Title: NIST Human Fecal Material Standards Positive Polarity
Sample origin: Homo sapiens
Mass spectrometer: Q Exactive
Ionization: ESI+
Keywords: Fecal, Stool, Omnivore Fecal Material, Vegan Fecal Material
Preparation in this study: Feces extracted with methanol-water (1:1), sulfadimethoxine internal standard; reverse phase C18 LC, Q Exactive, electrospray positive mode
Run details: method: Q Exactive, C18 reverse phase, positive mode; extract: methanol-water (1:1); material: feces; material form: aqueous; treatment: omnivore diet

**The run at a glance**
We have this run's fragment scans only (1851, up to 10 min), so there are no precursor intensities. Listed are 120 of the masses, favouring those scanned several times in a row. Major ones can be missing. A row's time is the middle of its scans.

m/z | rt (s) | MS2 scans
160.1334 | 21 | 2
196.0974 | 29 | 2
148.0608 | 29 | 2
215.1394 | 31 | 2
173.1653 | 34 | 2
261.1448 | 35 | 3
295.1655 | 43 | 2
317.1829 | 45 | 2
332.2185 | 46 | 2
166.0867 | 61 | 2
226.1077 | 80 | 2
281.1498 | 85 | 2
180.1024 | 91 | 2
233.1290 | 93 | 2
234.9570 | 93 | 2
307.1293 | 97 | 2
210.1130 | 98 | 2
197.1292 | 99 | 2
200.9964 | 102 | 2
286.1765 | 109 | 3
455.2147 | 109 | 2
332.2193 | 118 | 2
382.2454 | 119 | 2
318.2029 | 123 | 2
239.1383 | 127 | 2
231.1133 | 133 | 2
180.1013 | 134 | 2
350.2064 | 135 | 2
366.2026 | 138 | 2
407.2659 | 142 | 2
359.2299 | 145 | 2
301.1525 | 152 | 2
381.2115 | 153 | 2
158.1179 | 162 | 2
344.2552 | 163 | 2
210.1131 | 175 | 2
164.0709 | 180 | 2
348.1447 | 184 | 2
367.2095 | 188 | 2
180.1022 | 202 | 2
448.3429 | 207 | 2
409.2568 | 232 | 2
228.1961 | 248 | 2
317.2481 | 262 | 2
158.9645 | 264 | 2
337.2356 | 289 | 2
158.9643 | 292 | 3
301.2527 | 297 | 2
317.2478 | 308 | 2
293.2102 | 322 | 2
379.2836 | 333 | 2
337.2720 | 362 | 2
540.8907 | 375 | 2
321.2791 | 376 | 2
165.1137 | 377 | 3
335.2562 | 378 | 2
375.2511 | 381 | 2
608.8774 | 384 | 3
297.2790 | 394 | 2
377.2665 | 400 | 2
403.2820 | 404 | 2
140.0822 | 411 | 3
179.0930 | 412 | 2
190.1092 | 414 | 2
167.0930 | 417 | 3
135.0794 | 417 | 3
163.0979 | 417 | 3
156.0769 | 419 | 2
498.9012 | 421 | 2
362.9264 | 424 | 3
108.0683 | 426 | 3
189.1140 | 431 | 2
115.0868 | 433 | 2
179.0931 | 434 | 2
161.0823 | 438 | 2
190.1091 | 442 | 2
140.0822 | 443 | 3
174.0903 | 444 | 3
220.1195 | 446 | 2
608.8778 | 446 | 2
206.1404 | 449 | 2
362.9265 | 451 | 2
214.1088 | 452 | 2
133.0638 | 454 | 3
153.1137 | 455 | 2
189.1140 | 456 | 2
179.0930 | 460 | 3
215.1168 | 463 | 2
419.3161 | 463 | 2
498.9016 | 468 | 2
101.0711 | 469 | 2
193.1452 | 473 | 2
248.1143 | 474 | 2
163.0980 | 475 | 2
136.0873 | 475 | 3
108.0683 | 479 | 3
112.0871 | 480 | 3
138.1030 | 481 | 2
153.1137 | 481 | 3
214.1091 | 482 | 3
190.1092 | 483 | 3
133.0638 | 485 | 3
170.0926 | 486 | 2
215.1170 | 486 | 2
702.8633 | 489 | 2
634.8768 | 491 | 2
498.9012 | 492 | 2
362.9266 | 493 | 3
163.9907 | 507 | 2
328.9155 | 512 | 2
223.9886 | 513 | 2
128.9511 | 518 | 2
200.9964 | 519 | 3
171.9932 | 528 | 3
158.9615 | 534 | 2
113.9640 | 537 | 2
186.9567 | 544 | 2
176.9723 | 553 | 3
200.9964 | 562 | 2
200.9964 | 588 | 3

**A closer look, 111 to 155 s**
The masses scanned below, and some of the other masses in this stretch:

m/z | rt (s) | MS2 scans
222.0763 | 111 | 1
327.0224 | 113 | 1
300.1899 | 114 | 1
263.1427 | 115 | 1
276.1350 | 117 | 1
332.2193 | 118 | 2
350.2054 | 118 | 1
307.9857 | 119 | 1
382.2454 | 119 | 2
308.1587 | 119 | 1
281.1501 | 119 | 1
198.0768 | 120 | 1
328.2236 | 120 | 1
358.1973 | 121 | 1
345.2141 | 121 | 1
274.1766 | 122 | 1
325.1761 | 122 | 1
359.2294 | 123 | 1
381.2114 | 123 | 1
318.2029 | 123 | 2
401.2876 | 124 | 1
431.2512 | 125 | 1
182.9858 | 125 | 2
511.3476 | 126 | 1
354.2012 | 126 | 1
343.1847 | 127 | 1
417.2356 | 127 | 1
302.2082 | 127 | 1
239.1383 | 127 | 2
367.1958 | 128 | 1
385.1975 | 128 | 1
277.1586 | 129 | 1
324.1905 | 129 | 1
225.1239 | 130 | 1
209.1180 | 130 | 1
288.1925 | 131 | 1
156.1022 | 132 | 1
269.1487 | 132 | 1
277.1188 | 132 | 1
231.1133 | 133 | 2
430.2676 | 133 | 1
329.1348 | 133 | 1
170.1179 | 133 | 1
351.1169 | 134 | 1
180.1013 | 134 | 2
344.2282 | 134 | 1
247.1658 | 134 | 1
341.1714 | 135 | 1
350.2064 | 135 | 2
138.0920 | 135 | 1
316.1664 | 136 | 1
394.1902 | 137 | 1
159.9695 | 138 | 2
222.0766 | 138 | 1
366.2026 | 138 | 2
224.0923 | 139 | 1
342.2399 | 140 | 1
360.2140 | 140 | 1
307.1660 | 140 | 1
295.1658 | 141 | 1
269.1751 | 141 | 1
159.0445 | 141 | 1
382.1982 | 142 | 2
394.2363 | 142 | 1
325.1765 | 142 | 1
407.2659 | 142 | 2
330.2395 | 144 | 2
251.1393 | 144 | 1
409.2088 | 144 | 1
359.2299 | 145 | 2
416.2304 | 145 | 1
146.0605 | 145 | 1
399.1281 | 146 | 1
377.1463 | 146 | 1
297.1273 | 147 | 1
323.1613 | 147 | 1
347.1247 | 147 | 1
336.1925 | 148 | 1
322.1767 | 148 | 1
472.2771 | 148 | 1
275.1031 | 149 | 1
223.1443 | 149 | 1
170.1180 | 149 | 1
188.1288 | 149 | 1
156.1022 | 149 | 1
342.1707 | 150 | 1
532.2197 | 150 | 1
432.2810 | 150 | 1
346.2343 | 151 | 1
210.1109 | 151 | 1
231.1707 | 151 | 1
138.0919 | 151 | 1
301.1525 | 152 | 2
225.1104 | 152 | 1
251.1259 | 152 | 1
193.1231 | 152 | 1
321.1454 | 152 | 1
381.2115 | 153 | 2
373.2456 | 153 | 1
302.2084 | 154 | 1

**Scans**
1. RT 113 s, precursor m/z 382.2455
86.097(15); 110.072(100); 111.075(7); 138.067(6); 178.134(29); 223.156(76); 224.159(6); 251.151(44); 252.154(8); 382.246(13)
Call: Ion C18H32N5O4+, likely [M+H]+ of C18H31N5O4; structure open. Estimated probability 1.00. Likely class: Polypeptides.
Assigned peaks:
  86.097 C5H12N+
  110.072 C5H8N3+
  138.067 C6H8N3O+
  178.134 C10H16N3+
  223.156 C11H19N4O+
  251.151 C12H19N4O2+
  382.246 precursor
Structure candidates for C18H31N5O4 [M+H]+, most likely first:
  CC(C)CC(NC(=O)C(CC(C)C)NC(=O)C(N)Cc1cnc[nH]1)C(=O)O 16%
  CCC(C)C(NC(=O)C(CC(C)C)NC(=O)C(N)Cc1cnc[nH]1)C(=O)O 8%
  CCC(C)C(NC(=O)C(NC(=O)C(N)Cc1cnc[nH]1)C(C)CC)C(=O)O 8%
  CCC(C)C(NC(=O)C(N)Cc1cnc[nH]1)C(=O)NC(CC(C)C)C(=O)O 6%
  something else 62%

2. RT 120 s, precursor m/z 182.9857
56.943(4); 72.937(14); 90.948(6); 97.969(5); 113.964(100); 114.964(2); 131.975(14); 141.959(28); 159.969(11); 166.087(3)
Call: Reads as inorganic or metal-containing ion. Estimated probability 0.80.

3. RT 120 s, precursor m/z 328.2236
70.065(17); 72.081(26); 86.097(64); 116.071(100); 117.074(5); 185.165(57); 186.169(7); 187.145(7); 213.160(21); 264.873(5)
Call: Ion C16H30N3O4+, likely [M+H]+ of C16H29N3O4; structure open. Estimated probability 0.99. Likely class: Carboxylic acids and derivatives.
Assigned peaks:
  70.065 C4H8N+
  72.081 C4H10N+
  86.097 C5H12N+
  116.071 C5H10NO2+
  185.165 C10H21N2O+
  187.145 C9H19N2O2+
  213.160 C11H21N2O2+
Structure candidates for C16H29N3O4 [M+H]+, most likely first:
  Ile-Val-Pro, CCC(C)C(N)C(=O)NC(C(=O)N1CCCC1C(=O)O)C(C)C 10%
  Val-Ile-Pro, CCC(C)C(NC(=O)C(N)C(C)C)C(=O)N1CCCC1C(=O)O 8%
  Leu-Val-Pro, CC(C)CC(N)C(=O)NC(C(=O)N1CCCC1C(=O)O)C(C)C 6%
  Val-Leu-Pro, CC(C)CC(NC(=O)C(N)C(C)C)C(=O)N1CCCC1C(=O)O 4%
  something else 72%

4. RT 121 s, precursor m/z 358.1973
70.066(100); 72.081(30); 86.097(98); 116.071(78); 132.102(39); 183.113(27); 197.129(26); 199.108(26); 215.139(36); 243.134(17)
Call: Ion C16H28N3O6+, likely [M+H]+ of C16H27N3O6; structure open. Estimated probability 0.93. Likely class: Carboxylic acids and derivatives.
Assigned peaks:
  70.066 C4H8N+
  72.081 C4H10N+
  86.097 C5H12N+
  116.071 C5H10NO2+
  132.102 C6H14NO2+
  183.113 C9H15N2O2+
  197.129 C10H17N2O2+
  199.108 C9H15N2O3+
  215.139 C10H19N2O3+
  243.134 C11H19N2O4+
Structure candidates for C16H27N3O6 [M+H]+, most likely first:
  Glu-Ile-Pro, CCC(C)C(NC(=O)C(N)CCC(=O)O)C(=O)N1CCCC1C(=O)O 23%
  Glu-Leu-Pro, CC(C)CC(NC(=O)C(N)CCC(=O)O)C(=O)N1CCCC1C(=O)O 11%
  something else 66%

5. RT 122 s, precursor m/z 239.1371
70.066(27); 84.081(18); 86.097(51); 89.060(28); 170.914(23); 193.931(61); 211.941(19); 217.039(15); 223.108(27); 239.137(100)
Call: Composition C10H20N2NaO3+; not identified further. Another ion of the same compound would help confirm this.

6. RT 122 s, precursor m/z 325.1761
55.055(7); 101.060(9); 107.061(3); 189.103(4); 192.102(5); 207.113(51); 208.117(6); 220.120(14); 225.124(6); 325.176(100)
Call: Ion formula probably C16H25N2O5+. The call may need more than this one scan. Estimated probability 0.70.
Assigned peaks:
  55.055 C4H7+
  101.060 C5H9O2+
  107.061 C6H7N2+
  189.103 C11H13N2O+
  192.102 C11H14NO2+
  207.113 C11H15N2O2+
  225.124 C11H17N2O3+
  325.176 precursor

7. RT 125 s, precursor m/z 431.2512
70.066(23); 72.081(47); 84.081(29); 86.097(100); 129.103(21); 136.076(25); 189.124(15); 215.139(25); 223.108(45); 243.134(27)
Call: Ion C19H35N4O7+, likely [M+H]+ of C19H34N4O7; structure open. Estimated probability 0.98.
Assigned peaks:
  70.066 C4H8N+
  72.081 C4H10N+
  84.081 C5H10N+
  86.097 C5H12N+
  129.103 C6H13N2O+
  136.076 C8H10NO+
  189.124 C8H17N2O3+
  215.139 C10H19N2O3+
  223.108 C11H15N2O3+
  243.134 C11H19N2O4+

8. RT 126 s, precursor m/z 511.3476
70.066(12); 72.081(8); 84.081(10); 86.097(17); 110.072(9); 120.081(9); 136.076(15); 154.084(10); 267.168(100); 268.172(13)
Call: Composition C24H48N4NaO6+; not identified further. Another ion of the same compound would help confirm this. Estimated probability 0.92.
Assigned peaks:
  70.066 C4H8N+
  72.081 C4H10N+
  84.081 C5H10N+
  86.097 C5H12N+
  110.072 C5H8N3+
  120.081 C8H10N+
  136.076 C8H10NO+
  154.084 C6H13NNaO2+
  267.168 C12H24N2NaO3+

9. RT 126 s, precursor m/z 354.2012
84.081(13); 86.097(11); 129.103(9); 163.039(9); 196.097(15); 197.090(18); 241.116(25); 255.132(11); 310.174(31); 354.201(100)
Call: Ion C15H29N3NaO5+, likely [M+Na]+ of C15H29N3O5; structure open. Estimated probability 0.91.
Assigned peaks:
  84.081 C5H10N+
  86.097 C5H12N+
  129.103 C6H13N2O+
  163.039 C9H7O3+
  196.097 C10H14NO3+
  197.090 C7H14N2NaO3+
  241.116 C9H18N2NaO4+
  255.132 C10H20N2NaO4+ (C5H9NO lost)
  310.174 C13H25N3NaO4+ (C2H4O lost)
  354.201 precursor

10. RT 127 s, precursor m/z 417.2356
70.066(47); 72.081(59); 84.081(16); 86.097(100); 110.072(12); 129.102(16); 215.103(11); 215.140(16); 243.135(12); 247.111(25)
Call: Ion C18H33N4O7+, likely [M+H]+ of C18H32N4O7; structure open. Estimated probability 0.92.
Assigned peaks:
  70.066 C4H8N+
  72.081 C4H10N+
  84.081 C5H10N+
  86.097 C5H12N+
  110.072 C5H8N3+
  129.102 C6H13N2O+
  215.103 C9H15N2O4+
  215.140 C10H19N2O3+
  243.135 C11H19N2O4+

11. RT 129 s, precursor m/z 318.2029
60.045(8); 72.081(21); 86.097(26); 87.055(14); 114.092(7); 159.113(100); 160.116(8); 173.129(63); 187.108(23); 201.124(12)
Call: Ion C14H28N3O5+, likely [M+H]+ of C14H27N3O5; structure open. Estimated probability 0.99. Likely class: Carboxylic acids and derivatives.
Assigned peaks:
  60.045 C2H6NO+
  72.081 C4H10N+
  86.097 C5H12N+
  87.055 C3H7N2O+
  114.092 C6H12NO+
  159.113 C7H15N2O2+
  173.129 C8H17N2O2+
  187.108 C8H15N2O3+
  201.124 C9H17N2O3+
Structure candidates for C14H27N3O5 [M+H]+, most likely first:
  Ser-Val-Ile, CCC(C)C(NC(=O)C(NC(=O)C(N)CO)C(C)C)C(=O)O 20%
  Ser-Val-Leu, CC(C)CC(NC(=O)C(NC(=O)C(N)CO)C(C)C)C(=O)O 15%
  Ser-Leu-Val, CC(C)CC(NC(=O)C(N)CO)C(=O)NC(C(=O)O)C(C)C 7%
  something else 58%

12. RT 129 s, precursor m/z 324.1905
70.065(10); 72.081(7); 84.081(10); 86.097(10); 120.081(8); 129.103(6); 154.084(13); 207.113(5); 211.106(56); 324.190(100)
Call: Ion C14H27N3NaO4+, likely [M+Na]+ of C14H27N3O4; structure open. Estimated probability 0.92.
Assigned peaks:
  70.065 C4H8N+
  72.081 C4H10N+
  84.081 C5H10N+
  86.097 C5H12N+
  120.081 C8H10N+
  129.103 C6H13N2O+
  154.084 C6H13NNaO2+
  207.113 C11H15N2O2+
  211.106 C8H16N2NaO3+
  324.190 precursor

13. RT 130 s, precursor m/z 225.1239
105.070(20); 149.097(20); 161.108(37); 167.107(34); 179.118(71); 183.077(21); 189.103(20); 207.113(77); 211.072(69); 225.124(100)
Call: Ion C11H17N2O3+, likely [M+H]+ of C11H16N2O3; structure open. Estimated probability 0.78.
Assigned peaks:
  105.070 C8H9+
  149.097 C10H13O+ (CH4N2O2 lost)
  161.108 C10H13N2+ (CH2O2 + H2O lost)
  167.107 C10H15O2+ (CH2N2O lost)
  179.118 C10H15N2O+ (CH2O2 lost)
  183.077 C8H11N2O3+ (C3H6 lost)
  189.103 C11H13N2O+ (2 H2O lost)
  207.113 C11H15N2O2+ (H2O lost)
  225.124 precursor

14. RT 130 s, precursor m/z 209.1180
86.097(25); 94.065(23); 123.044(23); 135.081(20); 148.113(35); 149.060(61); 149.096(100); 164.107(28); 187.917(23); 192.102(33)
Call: Precursor loses C2H4O2 to 149.096. By mass alone: 164.107 C10H14NO+, 149.096 C10H13O+, 148.113 C10H14N+, 135.081 C9H11O+, 123.044 C7H7O2+, 86.097 C5H12N+. Commonly read as 86.097 (leucine or isoleucine immonium), though other structures fit. No formula scored well. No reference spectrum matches.

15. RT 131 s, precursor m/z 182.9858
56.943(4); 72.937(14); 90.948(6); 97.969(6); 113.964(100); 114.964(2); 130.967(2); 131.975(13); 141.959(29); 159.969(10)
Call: Reads as inorganic or metal-containing ion. Estimated probability 0.80.

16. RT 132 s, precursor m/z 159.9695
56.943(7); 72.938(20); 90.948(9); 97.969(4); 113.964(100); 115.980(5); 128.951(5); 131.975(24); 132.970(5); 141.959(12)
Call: Reads as inorganic or metal-containing ion. Estimated probability 0.80.

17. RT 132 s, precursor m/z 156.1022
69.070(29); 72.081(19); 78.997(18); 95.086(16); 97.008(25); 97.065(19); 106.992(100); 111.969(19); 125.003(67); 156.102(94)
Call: Ion C8H14NO2+, likely [M+H]+ of C8H13NO2; structure open. Some main peaks are unassigned, so the spectrum may be mixed.

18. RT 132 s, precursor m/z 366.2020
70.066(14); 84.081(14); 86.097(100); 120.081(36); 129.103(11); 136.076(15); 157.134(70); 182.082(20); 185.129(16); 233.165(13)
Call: Ion C18H28N3O5+, likely [M+H]+ of C18H27N3O5; structure open. Estimated probability 0.97. Likely class: Polypeptides.
Assigned peaks:
  70.066 C4H8N+
  84.081 C5H10N+
  86.097 C5H12N+
  120.081 C8H10N+
  129.103 C6H13N2O+
  136.076 C8H10NO+
  157.134 C8H17N2O+
  182.082 C9H12NO3+
  185.129 C9H17N2O2+
  233.165 C14H21N2O+
Structure candidates for C18H27N3O5 [M+H]+, most likely first:
  Ile-Ala-Tyr, CCC(C)C(N)C(=O)NC(C)C(=O)NC(Cc1ccc(O)cc1)C(=O)O 17%
  Ala-Ile-Tyr, CCC(C)C(NC(=O)C(C)N)C(=O)NC(Cc1ccc(O)cc1)C(=O)O 10%
  Leu-Ala-Tyr, CC(C)CC(N)C(=O)NC(C)C(=O)NC(Cc1ccc(O)cc1)C(=O)O 6%
  something else 67%

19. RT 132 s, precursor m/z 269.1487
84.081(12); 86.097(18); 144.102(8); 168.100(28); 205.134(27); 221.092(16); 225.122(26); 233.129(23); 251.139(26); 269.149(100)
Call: Ion formula probably C13H21N2O4+. This scan alone may not settle the call. Estimated probability 0.84.
Assigned peaks:
  84.081 C5H10N+
  86.097 C5H12N+
  144.102 C7H14NO2+
  205.134 C12H17N2O+ (CH2O2 + H2O lost)
  221.092 C11H13N2O3+
  233.129 C13H17N2O2+ (2 H2O lost)
  251.139 C13H19N2O3+ (H2O lost)
  269.149 precursor
Structure candidates for C13H20N2O4 [M+H]+, most likely first:
  Cc1ncc(CO)c(CNC(C(=O)O)C(C)C)c1O 17%
  something else 83%

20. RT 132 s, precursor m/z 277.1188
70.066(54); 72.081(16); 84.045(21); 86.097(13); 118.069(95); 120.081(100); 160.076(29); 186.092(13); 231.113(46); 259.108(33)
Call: [M+H]+ of C14H16N2O4; a weak lead is 3-(5-benzyl-3,6-dioxopiperazin-2-yl)propanoic acid, O=C(O)CCC1NC(=O)C(Cc2ccccc2)NC1=O or something close to it. Estimated probability 0.64. Likely class: Carboxylic acids and derivatives.
Assigned peaks:
  70.066 C4H8N+
  72.081 C4H10N+
  84.045 C4H6NO+
  86.097 C5H12N+
  120.081 C8H10N+
  160.076 C10H10NO+
  186.092 C12H12NO+ (C2H5NO3 lost)
  231.113 C13H15N2O2+ (CH2O2 lost)
  259.108 C14H15N2O3+ (H2O lost)

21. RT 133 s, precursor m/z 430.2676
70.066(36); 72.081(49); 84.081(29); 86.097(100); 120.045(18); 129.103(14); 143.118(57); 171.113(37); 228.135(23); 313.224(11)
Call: Ion formula probably C19H36N5O6+. Estimated probability 0.52.
Assigned peaks:
  70.066 C4H8N+
  72.081 C4H10N+
  84.081 C5H10N+
  86.097 C5H12N+
  120.045 C7H6NO+
  129.103 C6H13N2O+
  143.118 C7H15N2O+
  171.113 C8H15N2O2+
  228.135 C10H18N3O3+
  313.224 C15H29N4O3+

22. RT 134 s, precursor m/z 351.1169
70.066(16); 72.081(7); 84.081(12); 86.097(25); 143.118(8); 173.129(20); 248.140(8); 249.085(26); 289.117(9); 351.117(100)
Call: Ion C14H20N2NaO7+, likely [M+Na]+ of C14H20N2O7; structure open. Estimated probability 0.71.
Assigned peaks:
  70.066 C4H8N+
  72.081 C4H10N+
  84.081 C5H10N+
  86.097 C5H12N+
  143.118 C7H15N2O+
  173.129 C8H17N2O2+
  249.085 C10H14N2NaO4+
  289.117 C13H18N2NaO4+ (CH2O3 lost)
  351.117 precursor
Structure candidates for C14H20N2O7 [M+Na]+, most likely first:
  COC1=C(NC(C(=O)O)C(C)O)CC(CO)=CC1=NCC(=O)O 46%
  CC=C(NC1=C(OC)C(=NCC(=O)O)CC(O)(CO)C1)C(=O)O 15%
  something else 39%

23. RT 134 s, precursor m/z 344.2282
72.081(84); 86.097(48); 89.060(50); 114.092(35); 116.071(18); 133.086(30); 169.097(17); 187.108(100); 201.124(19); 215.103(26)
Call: Composition C14H34NO8+; not identified further. Estimated probability 0.98. Likely class: Organooxygen compounds. This scan alone may not settle the call.
Assigned peaks:
  89.060 C4H9O2+
  133.086 C6H13O3+

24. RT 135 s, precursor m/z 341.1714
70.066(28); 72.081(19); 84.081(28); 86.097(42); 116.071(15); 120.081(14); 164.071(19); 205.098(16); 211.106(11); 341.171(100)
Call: Ion C16H25N2O6+, likely [M+H]+ of C16H24N2O6; structure open. Estimated probability 0.75.
Assigned peaks:
  70.066 C4H8N+
  72.081 C4H10N+
  84.081 C5H10N+
  86.097 C5H12N+
  116.071 C5H10NO2+
  120.081 C8H10N+
  164.071 C9H10NO2+
  205.098 C11H13N2O2+
  341.171 precursor

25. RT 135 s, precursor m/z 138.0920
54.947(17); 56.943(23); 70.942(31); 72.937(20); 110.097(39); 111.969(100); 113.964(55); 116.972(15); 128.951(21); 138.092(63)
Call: Elutes with scan 17, and together they fit one molecule, C8H13NO2, as [M+H]+ there and [M+H-H2O]+ here. So this ion is probably C8H12NO+.

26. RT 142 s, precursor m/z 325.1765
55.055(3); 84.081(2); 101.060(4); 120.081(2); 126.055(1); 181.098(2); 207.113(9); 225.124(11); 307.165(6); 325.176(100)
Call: Ion formula probably C16H25N2O5+. Estimated probability 0.80.
Assigned peaks:
  55.055 C4H7+
  84.081 C5H10N+
  101.060 C5H9O2+
  120.081 C8H10N+
  126.055 C6H8NO2+
  181.098 C9H13N2O2+
  207.113 C11H15N2O2+
  225.124 C11H17N2O3+
  307.165 C16H23N2O4+ (H2O lost)
  325.176 precursor

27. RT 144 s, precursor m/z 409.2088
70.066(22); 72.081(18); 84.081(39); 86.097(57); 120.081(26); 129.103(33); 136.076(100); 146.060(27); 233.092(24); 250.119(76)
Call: Ion C19H29N4O6+, likely [M+H]+ of C19H28N4O6; structure open. Estimated probability 0.99. Likely class: Polypeptides.
Assigned peaks:
  70.066 C4H8N+
  72.081 C4H10N+
  84.081 C5H10N+
  86.097 C5H12N+
  120.081 C8H10N+
  129.103 C6H13N2O+
  136.076 C8H10NO+
  146.060 C9H8NO+
  233.092 C12H13N2O3+
  250.119 C12H16N3O3+
Structure candidates for C19H28N4O6 [M+H]+, most likely first:
  Asn-Tyr-Ile, CCC(C)C(NC(=O)C(Cc1ccc(O)cc1)NC(=O)C(N)CC(N)=O)C(=O)O 10%
  Asn-Tyr-Leu, CC(C)CC(NC(=O)C(Cc1ccc(O)cc1)NC(=O)C(N)CC(N)=O)C(=O)O 7%
  something else 83%

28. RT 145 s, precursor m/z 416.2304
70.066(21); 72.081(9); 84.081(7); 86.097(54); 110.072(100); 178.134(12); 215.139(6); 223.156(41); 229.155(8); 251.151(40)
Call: [M+H]+ of C21H29N5O4; a weak lead is CC(C)CC(NC(=O)C(N)Cc1cnc[nH]1)C(=O)NC(Cc1ccccc1)C(=O)O or something close to it. Estimated probability 0.52. Likely class: Polypeptides.
Assigned peaks:
  70.066 C4H8N+
  72.081 C4H10N+
  84.081 C5H10N+
  86.097 C5H12N+
  110.072 C5H8N3+
  178.134 C10H16N3+
  215.139 C10H19N2O3+
  223.156 C11H19N4O+
  229.155 C11H21N2O3+
  251.151 C12H19N4O2+
Structure candidates for C21H29N5O4 [M+H]+, most likely first:
  CC(C)CC(NC(=O)C(N)Cc1cnc[nH]1)C(=O)NC(Cc1ccccc1)C(=O)O 13%
  CC(C)CC(N)C(=O)NC(Cc1cnc[nH]1)C(=O)NC(Cc1ccccc1)C(=O)O 9%
  CCC(C)C(NC(=O)C(N)Cc1cnc[nH]1)C(=O)NC(Cc1ccccc1)C(=O)O 6%
  something else 72%

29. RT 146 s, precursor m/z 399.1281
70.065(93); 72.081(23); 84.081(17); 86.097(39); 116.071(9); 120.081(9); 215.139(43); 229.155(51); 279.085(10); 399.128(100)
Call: Likely Riboflavin, Cc1cc2nc3c(=O)[nH]c(=O)nc-3n(CC(O)C(O)C(O)CO)c2cc1C (C17H20N4O6, [M+Na]+). Another ion of the same compound would help confirm this. Estimated probability 0.77.
Assigned peaks:
  70.065 C4H8N+
  72.081 C4H10N+
  84.081 C5H10N+
  86.097 C5H12N+
  116.071 C5H10NO2+
  120.081 C8H10N+
  399.128 precursor

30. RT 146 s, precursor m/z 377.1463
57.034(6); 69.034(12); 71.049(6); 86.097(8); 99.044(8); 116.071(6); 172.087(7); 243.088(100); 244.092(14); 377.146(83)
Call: Appears at about the same time as scan 29, and the two masses fit one molecule, C17H20N4O6, as [M+Na]+ there and [M+H]+ here. Putatively Riboflavin (C17H20N4O6, [M+H]+): Cc1cc2nc3c(O)nc(=O)nc-3n(CC(O)C(O)C(O)CO)c2cc1C No standard was run, so an isomer is possible. Compound class: Organoheterocyclic compounds > Pteridines and derivatives.
Assigned peaks:
  57.034 C3H5O+
  69.034 C4H5O+
  71.049 C4H7O+
  99.044 C5H7O2+
  172.087 C10H10N3+
  377.146 precursor

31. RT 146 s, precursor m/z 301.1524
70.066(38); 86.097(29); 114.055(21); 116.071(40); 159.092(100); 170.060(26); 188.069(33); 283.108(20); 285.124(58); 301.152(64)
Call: Ion C15H22N2NaO3+, likely [M+Na]+ of C15H22N2O3; structure open. Estimated probability 0.87. Likely class: Carboxylic acids and derivatives. This scan alone may not settle the call.
Assigned peaks:
  70.066 C4H8N+
  86.097 C5H12N+
  114.055 C5H8NO2+
  116.071 C5H10NO2+
  159.092 C10H11N2+
  188.069 C9H11NNaO2+
  301.152 precursor

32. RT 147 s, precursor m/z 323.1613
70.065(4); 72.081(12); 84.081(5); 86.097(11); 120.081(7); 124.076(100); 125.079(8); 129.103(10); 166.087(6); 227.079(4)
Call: Ion formula probably C16H23N2O5+. This scan alone may not settle the call. Estimated probability 0.72.
Assigned peaks:
  70.065 C4H8N+
  72.081 C4H10N+
  84.081 C5H10N+
  86.097 C5H12N+
  120.081 C8H10N+
  124.076 C7H10NO+
  129.103 C6H13N2O+
  166.087 C9H12NO2+

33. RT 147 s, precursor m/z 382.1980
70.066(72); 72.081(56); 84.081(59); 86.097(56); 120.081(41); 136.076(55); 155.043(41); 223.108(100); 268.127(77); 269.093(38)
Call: [M+H]+ of C18H27N3O6; a weak lead is Leu-Ser-Tyr, CC(C)CC(N)C(=O)NC(CO)C(=O)NC(Cc1ccc(O)cc1)C(=O)O or something close to it. Estimated probability 0.51.
Assigned peaks:
  70.066 C4H8N+
  72.081 C4H10N+
  84.081 C5H10N+
  86.097 C5H12N+
  120.081 C8H10N+
  136.076 C8H10NO+
  223.108 C11H15N2O3+
  269.093 C15H13N2O3+

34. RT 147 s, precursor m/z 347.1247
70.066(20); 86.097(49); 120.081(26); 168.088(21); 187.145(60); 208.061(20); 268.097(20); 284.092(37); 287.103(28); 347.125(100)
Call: Formula only (level 4): C17H18N2O6, [M+H]+.
Assigned peaks:
  70.066 C4H8N+
  86.097 C5H12N+
  120.081 C8H10N+
  208.061 C10H10NO4+
  268.097 C16H14NO3+ (CH5NO3 lost)
  284.092 C16H14NO4+ (CH5NO2 lost)
  287.103 C15H15N2O4+ (C2H4O2 lost)
  347.125 precursor

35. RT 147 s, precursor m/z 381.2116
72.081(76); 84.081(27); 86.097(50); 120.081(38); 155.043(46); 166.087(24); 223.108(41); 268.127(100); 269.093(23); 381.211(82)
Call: Ion C16H30N4NaO5+, likely [M+Na]+ of C16H30N4O5; structure open. Estimated probability 0.80.
Assigned peaks:
  72.081 C4H10N+
  84.081 C5H10N+
  86.097 C5H12N+
  120.081 C8H10N+
  155.043 C4H8N2NaO3+
  166.087 C9H12NO2+
  223.108 C11H15N2O3+
  268.127 C10H19N3NaO4+
  381.211 precursor

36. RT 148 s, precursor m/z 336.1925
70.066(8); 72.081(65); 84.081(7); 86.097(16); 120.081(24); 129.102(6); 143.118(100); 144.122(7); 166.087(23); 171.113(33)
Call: [M+H]+ of C17H25N3O4; a weak lead is Ala-Val-Phe, CC(N)C(=O)NC(C(=O)NC(Cc1ccccc1)C(=O)O)C(C)C or something close to it. Estimated probability 0.53. Likely class: Polypeptides.
Assigned peaks:
  70.066 C4H8N+
  72.081 C4H10N+
  84.081 C5H10N+
  86.097 C5H12N+
  120.081 C8H10N+
  129.102 C6H13N2O+
  143.118 C7H15N2O+
  166.087 C9H12NO2+
  171.113 C8H15N2O2+
Structure candidates for C17H25N3O4 [M+H]+, most likely first:
  Ala-Val-Phe, CC(N)C(=O)NC(C(=O)NC(Cc1ccccc1)C(=O)O)C(C)C 25%
  Val-Ala-Phe, CC(NC(=O)C(N)C(C)C)C(=O)NC(Cc1ccccc1)C(=O)O 7%
  something else 68%

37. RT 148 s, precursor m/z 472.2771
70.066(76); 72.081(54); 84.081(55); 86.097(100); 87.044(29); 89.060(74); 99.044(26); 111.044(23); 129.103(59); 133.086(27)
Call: Composition C20H42NO11+; not identified further. This scan alone may not settle the call. Estimated probability 0.91.
Assigned peaks:
  87.044 C4H7O2+
  89.060 C4H9O2+
  99.044 C5H7O2+
  111.044 C6H7O2+
  133.086 C6H13O3+

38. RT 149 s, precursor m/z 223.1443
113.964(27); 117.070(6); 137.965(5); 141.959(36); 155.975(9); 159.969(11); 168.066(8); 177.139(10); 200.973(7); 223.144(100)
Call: Ion formula probably C12H19N2O2+. The call may need more than this one scan.

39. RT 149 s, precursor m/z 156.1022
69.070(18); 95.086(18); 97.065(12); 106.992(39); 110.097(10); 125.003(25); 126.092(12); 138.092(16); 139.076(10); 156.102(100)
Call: Ion C8H14NO2+, likely [M+H]+ of C8H13NO2; structure open. Estimated probability 0.79.
Assigned peaks:
  69.070 C5H9+ (C3H5NO2 lost)
  95.086 C7H11+ (CH3NO2 lost)
  97.065 C6H9O+ (C2H5NO lost)
  110.097 C7H12N+ (CH2O2 lost)
  126.092 C7H12NO+ (CH2O lost)
  138.092 C8H12NO+ (H2O lost)
  139.076 C8H11O2+ (NH3 lost)
  156.102 precursor

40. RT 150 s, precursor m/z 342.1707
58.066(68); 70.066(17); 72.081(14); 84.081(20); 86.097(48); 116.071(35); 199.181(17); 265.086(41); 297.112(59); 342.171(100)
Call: Composition C20H24NO4+; not identified further. Estimated probability 1.00. Likely class: Aporphines.
Assigned peaks:
  58.066 C3H8N+
  70.066 C4H8N+
  72.081 C4H10N+
  84.081 C5H10N+
  86.097 C5H12N+
  116.071 C5H10NO2+
  265.086 C17H13O3+
  297.112 C18H17O4+ (C2H7N lost)
  342.171 precursor

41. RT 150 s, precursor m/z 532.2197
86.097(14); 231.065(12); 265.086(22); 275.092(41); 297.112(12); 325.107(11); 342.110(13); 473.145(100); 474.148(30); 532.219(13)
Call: By mass alone: 86.097 C5H12N+. Ranked ion formulas (unconfirmed): C27H34NO10+, score 0.39. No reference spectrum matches.

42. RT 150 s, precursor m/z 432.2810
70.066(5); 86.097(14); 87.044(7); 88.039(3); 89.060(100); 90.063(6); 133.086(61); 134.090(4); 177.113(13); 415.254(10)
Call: Likely Nonaethylene glycol, OCCOCCOCCOCCOCCOCCOCCOCCOCCO (C18H38O10, [M+NH4]+). Estimated probability 0.85.
Assigned peaks:
  87.044 C4H7O2+
  89.060 C4H9O2+
  133.086 C6H13O3+
  177.113 C8H17O4+
  415.254 C18H39O10+ (NH3 lost)
Structure candidates for C18H38O10 [M+NH4]+, most likely first:
  Nonaethylene glycol, OCCOCCOCCOCCOCCOCCOCCOCCOCCO 85%
  something else 15%

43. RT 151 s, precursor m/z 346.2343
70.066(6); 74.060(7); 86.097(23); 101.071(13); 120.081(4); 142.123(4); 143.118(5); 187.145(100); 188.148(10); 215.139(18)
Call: Ion C16H32N3O5+, likely [M+H]+ of C16H31N3O5; structure open. Estimated probability 0.97. Likely class: Polypeptides.
Assigned peaks:
  70.066 C4H8N+
  74.060 C3H8NO+
  86.097 C5H12N+
  101.071 C4H9N2O+
  120.081 C8H10N+
  142.123 C8H16NO+
  143.118 C7H15N2O+
  187.145 C9H19N2O2+
  215.139 C10H19N2O3+
Structure candidates for C16H31N3O5 [M+H]+, most likely first:
  Thr-Ile-Ile, CCC(C)C(NC(=O)C(NC(=O)C(N)C(C)O)C(C)CC)C(=O)O 13%
  Thr-Ile-Leu, CCC(C)C(NC(=O)C(N)C(C)O)C(=O)NC(CC(C)C)C(=O)O 7%
  Thr-Leu-Ile, CCC(C)C(NC(=O)C(CC(C)C)NC(=O)C(N)C(C)O)C(=O)O 5%
  something else 75%

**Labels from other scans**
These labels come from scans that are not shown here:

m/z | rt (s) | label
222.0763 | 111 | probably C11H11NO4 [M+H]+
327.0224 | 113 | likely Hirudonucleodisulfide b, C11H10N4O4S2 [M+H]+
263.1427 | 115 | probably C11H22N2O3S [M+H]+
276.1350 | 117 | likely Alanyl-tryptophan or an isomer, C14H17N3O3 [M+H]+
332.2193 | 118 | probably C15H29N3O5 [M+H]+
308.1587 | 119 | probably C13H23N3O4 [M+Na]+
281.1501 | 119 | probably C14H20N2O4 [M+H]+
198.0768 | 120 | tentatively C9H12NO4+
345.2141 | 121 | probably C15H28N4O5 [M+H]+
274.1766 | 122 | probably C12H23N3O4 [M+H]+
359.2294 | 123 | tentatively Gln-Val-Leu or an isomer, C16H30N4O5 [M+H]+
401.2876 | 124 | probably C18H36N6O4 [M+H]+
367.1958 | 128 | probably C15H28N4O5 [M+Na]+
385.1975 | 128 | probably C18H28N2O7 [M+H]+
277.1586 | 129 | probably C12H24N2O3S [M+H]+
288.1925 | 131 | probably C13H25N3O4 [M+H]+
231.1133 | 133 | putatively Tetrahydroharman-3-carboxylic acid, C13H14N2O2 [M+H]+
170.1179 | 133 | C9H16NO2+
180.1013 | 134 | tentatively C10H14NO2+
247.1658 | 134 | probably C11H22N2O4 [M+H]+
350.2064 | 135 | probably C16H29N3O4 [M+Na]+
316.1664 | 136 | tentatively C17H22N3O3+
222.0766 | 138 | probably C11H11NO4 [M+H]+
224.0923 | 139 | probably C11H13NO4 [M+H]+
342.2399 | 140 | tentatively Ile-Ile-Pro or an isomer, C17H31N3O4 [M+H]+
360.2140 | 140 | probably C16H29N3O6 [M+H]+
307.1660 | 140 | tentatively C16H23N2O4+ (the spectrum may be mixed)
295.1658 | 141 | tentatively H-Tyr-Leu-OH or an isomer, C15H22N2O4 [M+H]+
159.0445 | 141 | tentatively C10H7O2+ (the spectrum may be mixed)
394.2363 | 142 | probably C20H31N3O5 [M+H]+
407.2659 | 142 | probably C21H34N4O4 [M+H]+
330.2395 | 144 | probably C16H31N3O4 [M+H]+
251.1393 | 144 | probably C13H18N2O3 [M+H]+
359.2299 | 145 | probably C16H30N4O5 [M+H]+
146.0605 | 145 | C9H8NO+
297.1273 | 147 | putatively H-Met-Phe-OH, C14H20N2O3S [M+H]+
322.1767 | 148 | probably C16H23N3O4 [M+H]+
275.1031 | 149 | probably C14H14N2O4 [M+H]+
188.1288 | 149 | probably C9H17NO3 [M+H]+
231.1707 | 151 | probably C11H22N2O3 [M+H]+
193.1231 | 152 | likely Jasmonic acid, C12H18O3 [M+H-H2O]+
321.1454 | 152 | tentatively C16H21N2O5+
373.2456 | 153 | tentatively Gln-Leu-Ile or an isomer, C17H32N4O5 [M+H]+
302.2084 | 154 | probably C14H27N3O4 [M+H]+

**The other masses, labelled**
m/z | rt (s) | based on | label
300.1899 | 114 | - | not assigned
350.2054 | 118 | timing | probably [M+Na]+ of the molecule that gives 328.2236 (C16H29N3O4)
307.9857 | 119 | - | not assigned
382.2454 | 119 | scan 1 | probably C18H31N5O4 [M+H]+
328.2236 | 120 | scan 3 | probably C16H29N3O4 [M+H]+
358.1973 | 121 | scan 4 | probably C16H27N3O6 [M+H]+
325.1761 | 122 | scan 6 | tentatively C16H25N2O5+
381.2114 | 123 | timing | probably [M+Na]+ of the molecule that gives 359.2294 (tentatively Gln-Val-Leu or an isomer)
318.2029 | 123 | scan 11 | probably C14H27N3O5 [M+H]+
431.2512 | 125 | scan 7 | probably C19H34N4O7 [M+H]+
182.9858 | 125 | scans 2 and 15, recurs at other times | probably an inorganic or metal-containing ion (perhaps background, or a peak's tail)
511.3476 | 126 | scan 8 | probably C24H48N4NaO6+
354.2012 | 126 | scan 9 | probably C15H29N3O5 [M+Na]+
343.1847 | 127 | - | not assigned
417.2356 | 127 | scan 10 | probably C18H32N4O7 [M+H]+
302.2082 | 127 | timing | probably [M+H]+ of the molecule that gives 324.1905 (C14H27N3O4)
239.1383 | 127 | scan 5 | probably C10H20N2NaO3+
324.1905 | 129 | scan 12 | probably C14H27N3O4 [M+Na]+
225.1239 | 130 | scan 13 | probably C11H16N2O3 [M+H]+
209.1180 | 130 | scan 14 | not assigned
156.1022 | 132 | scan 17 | probably C8H13NO2 [M+H]+ (the spectrum may be mixed)
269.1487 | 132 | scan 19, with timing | tentatively C13H21N2O4+, though it may just be [M+Na]+ of the molecule that gives 247.1658 (C11H22N2O4)
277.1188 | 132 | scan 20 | tentatively 3-(5-benzyl-3,6-dioxopiperazin-2-yl)propanoic acid or an isomer, C14H16N2O4 [M+H]+
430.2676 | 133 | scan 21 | tentatively C19H36N5O6+
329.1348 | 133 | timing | probably [M+H]+ of the molecule that gives 351.1169 (C14H20N2O7)
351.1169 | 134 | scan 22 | probably C14H20N2O7 [M+Na]+
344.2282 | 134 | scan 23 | probably C14H34NO8+
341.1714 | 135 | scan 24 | probably C16H24N2O6 [M+H]+
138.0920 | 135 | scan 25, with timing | probably [M+H-H2O]+ of the molecule that gives 156.1022 (C8H13NO2)
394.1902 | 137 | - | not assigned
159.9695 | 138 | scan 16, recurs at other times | probably an inorganic or metal-containing ion (perhaps background, or a peak's tail)
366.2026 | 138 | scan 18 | probably C18H27N3O5 [M+H]+
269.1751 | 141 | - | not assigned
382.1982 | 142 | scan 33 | tentatively Leu-Ser-Tyr or an isomer, C18H27N3O6 [M+H]+
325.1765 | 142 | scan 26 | tentatively C16H25N2O5+
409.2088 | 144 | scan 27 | probably C19H28N4O6 [M+H]+
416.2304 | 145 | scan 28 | tentatively CC(C)CC(NC(=O)C(N)Cc1cnc[nH]1)C(=O)NC(Cc1ccccc1)C(=O)O or an isomer, C21H29N5O4 [M+H]+
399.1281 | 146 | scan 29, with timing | probably [M+Na]+ of the molecule that gives 377.1463 (putatively Riboflavin)
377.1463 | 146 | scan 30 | putatively Riboflavin, C17H20N4O6 [M+H]+
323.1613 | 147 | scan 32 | tentatively C16H23N2O5+
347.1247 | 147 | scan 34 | probably C17H18N2O6 [M+H]+
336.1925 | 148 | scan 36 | tentatively Ala-Val-Phe or an isomer, C17H25N3O4 [M+H]+
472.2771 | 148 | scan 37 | probably C20H42NO11+
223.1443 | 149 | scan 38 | tentatively C12H19N2O2+
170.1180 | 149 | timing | probably [M+H-H2O]+ of the molecule that gives 188.1288 (C9H17NO3)
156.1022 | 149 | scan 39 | probably C8H13NO2 [M+H]+
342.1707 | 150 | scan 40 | C20H24NO4+
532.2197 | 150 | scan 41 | not assigned
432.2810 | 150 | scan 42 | likely Nonaethylene glycol, C18H38O10 [M+NH4]+, usually a lab contaminant
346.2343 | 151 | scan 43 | probably C16H31N3O5 [M+H]+
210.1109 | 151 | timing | probably [M+Na]+ of the molecule that gives 188.1288 (C9H17NO3)
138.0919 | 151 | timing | probably [M+H-H2O]+ of the molecule that gives 156.1022 (C8H13NO2)
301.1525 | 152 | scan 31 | probably C15H22N2O3 [M+Na]+
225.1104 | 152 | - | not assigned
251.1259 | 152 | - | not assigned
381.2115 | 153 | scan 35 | probably C16H30N4O5 [M+Na]+

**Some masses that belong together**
- At 120 s, 2 masses probably come from one molecule, C16H29N3O4: 328.2236 [M+H]+ and 350.2054 [M+Na]+.
- At 123 s, 2 masses probably come from one molecule, tentatively Gln-Val-Leu or an isomer (C16H30N4O5): 359.2294 [M+H]+ and 381.2114 [M+Na]+.
- At 129 s, 2 masses probably come from one molecule, C14H27N3O4: 324.1905 [M+Na]+ and 302.2082 [M+H]+.
- At 132 s, 2 masses probably come from one molecule, C8H13NO2: 156.1022 [M+H]+ and 138.0920 [M+H-H2O]+.
- At 134 s, 2 masses probably come from one molecule, C14H20N2O7: 351.1169 [M+Na]+ and 329.1348 [M+H]+.
- At 146 s, 2 masses probably come from one molecule, putatively Riboflavin (C17H20N4O6): 377.1463 [M+H]+ and 399.1281 [M+Na]+.
- At 149 s, 3 masses probably come from one molecule, C9H17NO3: 188.1288 [M+H]+, 210.1109 [M+Na]+ and 170.1180 [M+H-H2O]+.
- At 149 s, 2 masses probably come from one molecule, C8H13NO2: 156.1022 [M+H]+ and 138.0919 [M+H-H2O]+.